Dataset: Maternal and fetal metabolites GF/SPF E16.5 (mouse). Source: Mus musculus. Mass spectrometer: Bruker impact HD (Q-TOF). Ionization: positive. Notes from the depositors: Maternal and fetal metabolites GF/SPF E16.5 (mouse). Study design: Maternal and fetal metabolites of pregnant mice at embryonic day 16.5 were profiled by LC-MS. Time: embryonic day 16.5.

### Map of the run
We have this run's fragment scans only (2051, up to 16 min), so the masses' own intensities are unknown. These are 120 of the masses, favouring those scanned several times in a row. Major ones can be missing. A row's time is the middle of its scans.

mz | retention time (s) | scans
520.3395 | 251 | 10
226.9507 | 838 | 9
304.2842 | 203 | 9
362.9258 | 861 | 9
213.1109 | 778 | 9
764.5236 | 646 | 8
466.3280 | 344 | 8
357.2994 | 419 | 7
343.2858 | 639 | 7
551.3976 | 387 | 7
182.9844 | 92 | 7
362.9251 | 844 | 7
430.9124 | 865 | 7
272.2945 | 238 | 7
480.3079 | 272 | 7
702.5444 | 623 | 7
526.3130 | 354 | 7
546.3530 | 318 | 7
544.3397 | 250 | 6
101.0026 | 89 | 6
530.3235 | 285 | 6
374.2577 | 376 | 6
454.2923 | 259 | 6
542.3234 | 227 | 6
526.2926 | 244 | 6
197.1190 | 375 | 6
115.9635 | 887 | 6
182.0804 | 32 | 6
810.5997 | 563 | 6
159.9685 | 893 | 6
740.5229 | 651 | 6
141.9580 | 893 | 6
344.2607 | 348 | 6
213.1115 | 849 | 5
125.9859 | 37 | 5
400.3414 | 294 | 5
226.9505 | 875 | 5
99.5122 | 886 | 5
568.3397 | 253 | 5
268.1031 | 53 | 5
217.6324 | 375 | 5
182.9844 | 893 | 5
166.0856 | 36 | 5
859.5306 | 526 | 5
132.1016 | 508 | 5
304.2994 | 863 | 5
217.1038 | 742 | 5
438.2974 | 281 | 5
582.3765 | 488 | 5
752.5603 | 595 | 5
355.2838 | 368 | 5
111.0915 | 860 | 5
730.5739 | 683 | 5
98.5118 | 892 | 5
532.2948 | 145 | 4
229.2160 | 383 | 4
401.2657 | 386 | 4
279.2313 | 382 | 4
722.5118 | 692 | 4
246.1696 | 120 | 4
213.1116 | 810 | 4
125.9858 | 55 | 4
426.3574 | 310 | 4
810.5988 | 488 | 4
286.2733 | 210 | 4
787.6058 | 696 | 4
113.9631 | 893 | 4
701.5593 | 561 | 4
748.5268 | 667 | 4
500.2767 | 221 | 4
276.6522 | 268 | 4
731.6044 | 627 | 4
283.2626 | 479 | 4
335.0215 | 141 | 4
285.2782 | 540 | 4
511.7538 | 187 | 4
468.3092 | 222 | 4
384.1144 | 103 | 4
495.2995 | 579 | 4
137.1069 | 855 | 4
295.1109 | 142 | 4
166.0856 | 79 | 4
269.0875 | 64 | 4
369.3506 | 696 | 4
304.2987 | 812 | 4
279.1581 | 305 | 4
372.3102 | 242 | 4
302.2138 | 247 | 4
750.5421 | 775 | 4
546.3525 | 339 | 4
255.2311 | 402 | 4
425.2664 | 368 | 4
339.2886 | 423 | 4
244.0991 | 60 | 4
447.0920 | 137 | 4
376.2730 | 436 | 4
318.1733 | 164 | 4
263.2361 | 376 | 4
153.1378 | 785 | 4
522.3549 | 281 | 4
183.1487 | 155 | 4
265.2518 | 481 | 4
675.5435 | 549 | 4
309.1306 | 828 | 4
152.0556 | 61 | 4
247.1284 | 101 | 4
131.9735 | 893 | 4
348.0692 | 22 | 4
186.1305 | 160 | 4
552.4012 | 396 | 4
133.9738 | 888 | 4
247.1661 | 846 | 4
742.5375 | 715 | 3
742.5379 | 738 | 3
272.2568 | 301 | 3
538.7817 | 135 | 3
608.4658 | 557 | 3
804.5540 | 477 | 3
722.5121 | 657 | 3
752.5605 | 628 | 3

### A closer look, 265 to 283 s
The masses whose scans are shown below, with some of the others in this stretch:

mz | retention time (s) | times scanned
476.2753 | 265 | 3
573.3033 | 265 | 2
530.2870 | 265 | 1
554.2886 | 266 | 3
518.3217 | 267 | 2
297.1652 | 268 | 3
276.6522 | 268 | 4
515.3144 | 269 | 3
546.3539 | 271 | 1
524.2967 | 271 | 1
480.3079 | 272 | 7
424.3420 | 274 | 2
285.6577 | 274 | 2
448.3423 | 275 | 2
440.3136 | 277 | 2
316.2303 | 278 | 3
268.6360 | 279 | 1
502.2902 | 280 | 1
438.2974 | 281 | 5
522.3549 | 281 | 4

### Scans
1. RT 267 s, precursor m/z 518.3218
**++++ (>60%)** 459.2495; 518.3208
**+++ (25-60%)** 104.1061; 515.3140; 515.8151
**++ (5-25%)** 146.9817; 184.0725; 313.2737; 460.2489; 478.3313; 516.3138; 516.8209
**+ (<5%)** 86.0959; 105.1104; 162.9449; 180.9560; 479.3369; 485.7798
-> Likely the lipid LPC 16:0 (C24H50NO7P, [M+Na]+).
Assigned peaks: m/z 86.0959 C5H12N+ | m/z 104.1061 C5H14NO+ | m/z 146.9817 C2H5NaO4P+ | m/z 313.2737 C19H37O3+ | m/z 459.2495 C21H41NaO7P+ | m/z 518.3208 C24H50NNaO7P+ (precursor)

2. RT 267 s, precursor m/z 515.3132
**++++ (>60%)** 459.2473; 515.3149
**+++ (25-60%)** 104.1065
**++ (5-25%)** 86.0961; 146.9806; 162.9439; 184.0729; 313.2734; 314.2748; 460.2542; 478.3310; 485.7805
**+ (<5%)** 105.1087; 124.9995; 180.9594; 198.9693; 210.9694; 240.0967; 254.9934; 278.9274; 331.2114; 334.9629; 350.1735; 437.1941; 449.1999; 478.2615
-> Mass differences fit C4H8 to 459.2473. By mass alone: 104.1065 C5H14NO+, 86.0961 C5H12N+. No formula scored well. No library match.

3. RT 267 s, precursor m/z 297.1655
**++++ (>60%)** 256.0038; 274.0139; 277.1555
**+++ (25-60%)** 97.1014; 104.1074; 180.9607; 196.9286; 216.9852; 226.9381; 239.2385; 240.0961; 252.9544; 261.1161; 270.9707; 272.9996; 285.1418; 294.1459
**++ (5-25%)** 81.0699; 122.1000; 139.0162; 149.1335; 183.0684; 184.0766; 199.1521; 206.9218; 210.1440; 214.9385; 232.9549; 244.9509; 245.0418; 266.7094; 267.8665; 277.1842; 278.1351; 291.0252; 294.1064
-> By mass alone: 104.1074 C5H14NO+, 97.1014 C7H13+, 81.0699 C6H9+. No formula scored well. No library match.

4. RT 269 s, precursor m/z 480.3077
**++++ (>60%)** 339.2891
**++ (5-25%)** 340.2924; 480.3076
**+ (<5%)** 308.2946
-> Level 3: LPE 18:1 | C23H46NO7P | [M+H]+.
Assigned peaks: m/z 339.2891 C21H39O3+ | m/z 480.3076 C23H47NO7P+ (precursor)

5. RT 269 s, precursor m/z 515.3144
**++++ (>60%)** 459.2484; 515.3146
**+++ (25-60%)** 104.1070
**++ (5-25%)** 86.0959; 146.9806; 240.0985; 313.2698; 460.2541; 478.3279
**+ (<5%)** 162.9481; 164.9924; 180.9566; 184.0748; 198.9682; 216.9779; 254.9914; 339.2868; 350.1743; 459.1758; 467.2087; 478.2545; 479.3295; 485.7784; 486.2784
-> Mass differences fit C4H8 to 459.2484. By mass alone: 104.1070 C5H14NO+, 86.0959 C5H12N+. No formula scored well. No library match.

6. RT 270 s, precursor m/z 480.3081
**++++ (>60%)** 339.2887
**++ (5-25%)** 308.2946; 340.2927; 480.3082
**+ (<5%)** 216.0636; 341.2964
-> [M+H]+ of LPE 18:1, C23H46NO7P (rule-based lipid annotation).
Assigned peaks: m/z 308.2946 C20H38NO+ | m/z 339.2887 C21H39O3+

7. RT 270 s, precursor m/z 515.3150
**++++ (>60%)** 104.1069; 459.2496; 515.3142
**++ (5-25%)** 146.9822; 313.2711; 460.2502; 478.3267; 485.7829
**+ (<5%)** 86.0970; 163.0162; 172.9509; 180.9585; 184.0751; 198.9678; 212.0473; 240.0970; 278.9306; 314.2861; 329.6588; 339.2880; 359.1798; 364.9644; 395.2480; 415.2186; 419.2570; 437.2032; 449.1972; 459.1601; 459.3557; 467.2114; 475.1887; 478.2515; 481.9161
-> Mass differences fit C4H8 to 459.2496. By mass alone: 104.1069 C5H14NO+, 86.0970 C5H12N+. No formula scored well. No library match.

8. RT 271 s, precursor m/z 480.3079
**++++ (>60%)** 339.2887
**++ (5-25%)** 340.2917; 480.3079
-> lysophosphatidylethanolamine; LPE 18:1; C23H46NO7P; [M+H]+.
Assigned peaks: m/z 339.2887 C21H39O3+ | m/z 480.3079 C23H47NO7P+ (precursor)

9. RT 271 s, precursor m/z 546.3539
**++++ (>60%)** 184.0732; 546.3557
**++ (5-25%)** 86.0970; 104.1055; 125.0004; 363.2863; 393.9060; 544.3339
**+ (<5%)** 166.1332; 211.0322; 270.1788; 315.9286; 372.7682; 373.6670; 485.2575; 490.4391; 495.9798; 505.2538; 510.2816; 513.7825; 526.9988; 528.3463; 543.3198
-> Fragments are those of a lysophosphatidylcholine. Mass fits LPC 20:3, C28H52NO7P, as [M+H]+.
Assigned peaks: m/z 86.0970 C5H12N+ | m/z 104.1055 C5H14NO+ | m/z 125.0004 C2H6O4P+ | m/z 184.0732 C5H15NO4P+ | m/z 363.2863 C23H39O3+ | m/z 528.3463 C28H51NO6P+ | m/z 546.3557 C28H53NO7P+ (precursor)

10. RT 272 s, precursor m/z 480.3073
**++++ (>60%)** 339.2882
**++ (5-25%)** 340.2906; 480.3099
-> Lipid: LPE 18:1 (C23H46NO7P, [M+H]+). The chain is known only by its carbons and double bonds.
Assigned peaks: m/z 339.2882 C21H39O3+ | m/z 480.3099 C23H47NO7P+ (precursor)

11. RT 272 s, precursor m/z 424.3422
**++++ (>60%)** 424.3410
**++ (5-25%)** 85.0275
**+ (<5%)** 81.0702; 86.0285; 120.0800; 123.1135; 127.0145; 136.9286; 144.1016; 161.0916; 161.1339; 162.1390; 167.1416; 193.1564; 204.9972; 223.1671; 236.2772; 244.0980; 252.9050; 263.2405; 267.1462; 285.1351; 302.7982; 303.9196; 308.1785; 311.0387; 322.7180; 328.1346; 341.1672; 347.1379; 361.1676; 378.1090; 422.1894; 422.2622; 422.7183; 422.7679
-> Tentative composition C25H46NO4+.

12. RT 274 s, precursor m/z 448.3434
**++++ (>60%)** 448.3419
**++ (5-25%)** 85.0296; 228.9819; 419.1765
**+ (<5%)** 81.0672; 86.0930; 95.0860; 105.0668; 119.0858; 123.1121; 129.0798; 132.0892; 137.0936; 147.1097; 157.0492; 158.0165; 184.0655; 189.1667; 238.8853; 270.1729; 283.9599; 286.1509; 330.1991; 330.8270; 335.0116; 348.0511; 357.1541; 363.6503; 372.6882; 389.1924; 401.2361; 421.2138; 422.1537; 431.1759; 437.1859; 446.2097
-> Tentative composition C27H46NO4+. This scan alone may not settle the call.

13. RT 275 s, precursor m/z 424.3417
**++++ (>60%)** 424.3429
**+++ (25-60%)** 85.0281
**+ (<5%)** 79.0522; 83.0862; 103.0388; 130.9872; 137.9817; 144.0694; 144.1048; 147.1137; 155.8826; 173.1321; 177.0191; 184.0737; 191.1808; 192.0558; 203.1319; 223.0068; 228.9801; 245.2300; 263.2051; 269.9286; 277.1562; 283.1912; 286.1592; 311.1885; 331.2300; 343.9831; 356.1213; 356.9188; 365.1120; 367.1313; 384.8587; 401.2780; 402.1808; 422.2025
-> Composition C25H46NO4+; not identified further.
Assigned peaks: m/z 83.0862 C6H11+ | m/z 85.0281 C4H5O2+ | m/z 103.0388 C4H7O3+ | m/z 173.1321 C13H17+ | m/z 283.1912 C16H27O4+ | m/z 424.3429 C25H46NO4+ (precursor)

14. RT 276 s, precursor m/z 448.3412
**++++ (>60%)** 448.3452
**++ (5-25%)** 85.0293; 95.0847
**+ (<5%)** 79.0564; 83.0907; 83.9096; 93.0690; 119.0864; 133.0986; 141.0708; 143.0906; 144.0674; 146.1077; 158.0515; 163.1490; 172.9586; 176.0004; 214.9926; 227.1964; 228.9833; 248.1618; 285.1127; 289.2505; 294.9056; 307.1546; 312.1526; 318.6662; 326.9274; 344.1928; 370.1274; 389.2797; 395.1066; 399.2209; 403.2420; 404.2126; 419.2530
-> By mass alone: 95.0847 C7H11+, 93.0690 C7H9+, 85.0293 C4H5O2+. No formula scored well. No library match.

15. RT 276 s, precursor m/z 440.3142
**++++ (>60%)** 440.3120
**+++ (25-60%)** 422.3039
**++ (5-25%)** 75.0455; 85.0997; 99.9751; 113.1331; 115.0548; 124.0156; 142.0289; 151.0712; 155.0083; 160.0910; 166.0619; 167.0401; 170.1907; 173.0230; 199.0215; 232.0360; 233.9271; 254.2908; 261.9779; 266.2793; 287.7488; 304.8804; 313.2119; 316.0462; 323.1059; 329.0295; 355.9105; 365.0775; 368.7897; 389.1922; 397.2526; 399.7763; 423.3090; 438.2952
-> Tentative composition C28H42NO3+.

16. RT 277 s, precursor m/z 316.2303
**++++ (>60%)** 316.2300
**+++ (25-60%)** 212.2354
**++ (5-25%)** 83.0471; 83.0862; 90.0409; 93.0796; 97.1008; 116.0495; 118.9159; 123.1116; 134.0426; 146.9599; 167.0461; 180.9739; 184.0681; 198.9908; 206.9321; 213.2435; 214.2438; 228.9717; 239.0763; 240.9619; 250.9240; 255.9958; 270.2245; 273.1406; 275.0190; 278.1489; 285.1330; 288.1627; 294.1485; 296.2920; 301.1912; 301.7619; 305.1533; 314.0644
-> Mass differences fit CH2O2 to 270.2245. By mass alone: 116.0495 C8H6N+, 97.1008 C7H13+, 83.0862 C6H11+. No formula scored well. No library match.

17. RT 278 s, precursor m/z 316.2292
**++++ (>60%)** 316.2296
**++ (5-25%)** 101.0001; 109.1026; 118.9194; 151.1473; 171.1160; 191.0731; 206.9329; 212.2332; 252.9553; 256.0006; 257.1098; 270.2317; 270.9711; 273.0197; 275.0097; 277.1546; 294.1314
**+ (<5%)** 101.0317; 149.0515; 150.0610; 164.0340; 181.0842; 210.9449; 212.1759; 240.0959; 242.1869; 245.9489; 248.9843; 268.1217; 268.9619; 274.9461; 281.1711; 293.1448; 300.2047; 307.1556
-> By mass alone: 151.1473 C11H19+. No formula scored well. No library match.

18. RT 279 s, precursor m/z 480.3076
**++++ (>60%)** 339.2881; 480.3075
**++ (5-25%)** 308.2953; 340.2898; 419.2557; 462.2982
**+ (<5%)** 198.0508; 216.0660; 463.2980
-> [M+H]+ of LPE 18:1, C23H46NO7P (rule-based lipid annotation).
Assigned peaks: m/z 308.2953 C20H38NO+ | m/z 339.2881 C21H39O3+ | m/z 419.2557 C21H40O6P+ | m/z 462.2982 C23H45NO6P+ | m/z 480.3075 C23H47NO7P+ (precursor)

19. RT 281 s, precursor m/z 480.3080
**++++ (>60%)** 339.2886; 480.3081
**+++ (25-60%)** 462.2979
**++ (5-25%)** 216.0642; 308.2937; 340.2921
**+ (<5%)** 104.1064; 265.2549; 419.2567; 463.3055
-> LPE 18:1, C23H46NO7P, [M+H]+; lysophosphatidylethanolamine by its class-specific fragments.
Assigned peaks: m/z 308.2937 C20H38NO+ | m/z 339.2886 C21H39O3+ | m/z 419.2567 C21H40O6P+ | m/z 462.2979 C23H45NO6P+ | m/z 480.3081 C23H47NO7P+ (precursor)

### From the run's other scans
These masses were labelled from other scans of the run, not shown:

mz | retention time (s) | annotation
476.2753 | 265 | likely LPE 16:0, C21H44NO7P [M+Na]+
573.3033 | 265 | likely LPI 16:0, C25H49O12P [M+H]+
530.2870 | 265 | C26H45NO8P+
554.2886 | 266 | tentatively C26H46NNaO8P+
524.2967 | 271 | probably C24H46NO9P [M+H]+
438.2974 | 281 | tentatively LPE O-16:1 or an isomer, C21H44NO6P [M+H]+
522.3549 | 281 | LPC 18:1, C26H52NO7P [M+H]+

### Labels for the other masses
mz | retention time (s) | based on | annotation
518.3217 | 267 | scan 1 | likely LPC 16:0, C24H50NO7P [M+Na]+
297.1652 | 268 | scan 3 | unassigned
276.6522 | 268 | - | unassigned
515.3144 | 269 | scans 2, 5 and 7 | unassigned
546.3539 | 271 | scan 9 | LPC 20:3, C28H52NO7P [M+H]+
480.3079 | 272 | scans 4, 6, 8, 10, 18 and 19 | LPE 18:1, C23H46NO7P [M+H]+
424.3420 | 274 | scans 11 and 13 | tentatively C25H46NO4+
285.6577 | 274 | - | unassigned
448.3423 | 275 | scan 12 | tentatively C27H46NO4+
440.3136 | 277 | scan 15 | tentatively C28H42NO3+
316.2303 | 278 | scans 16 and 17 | unassigned
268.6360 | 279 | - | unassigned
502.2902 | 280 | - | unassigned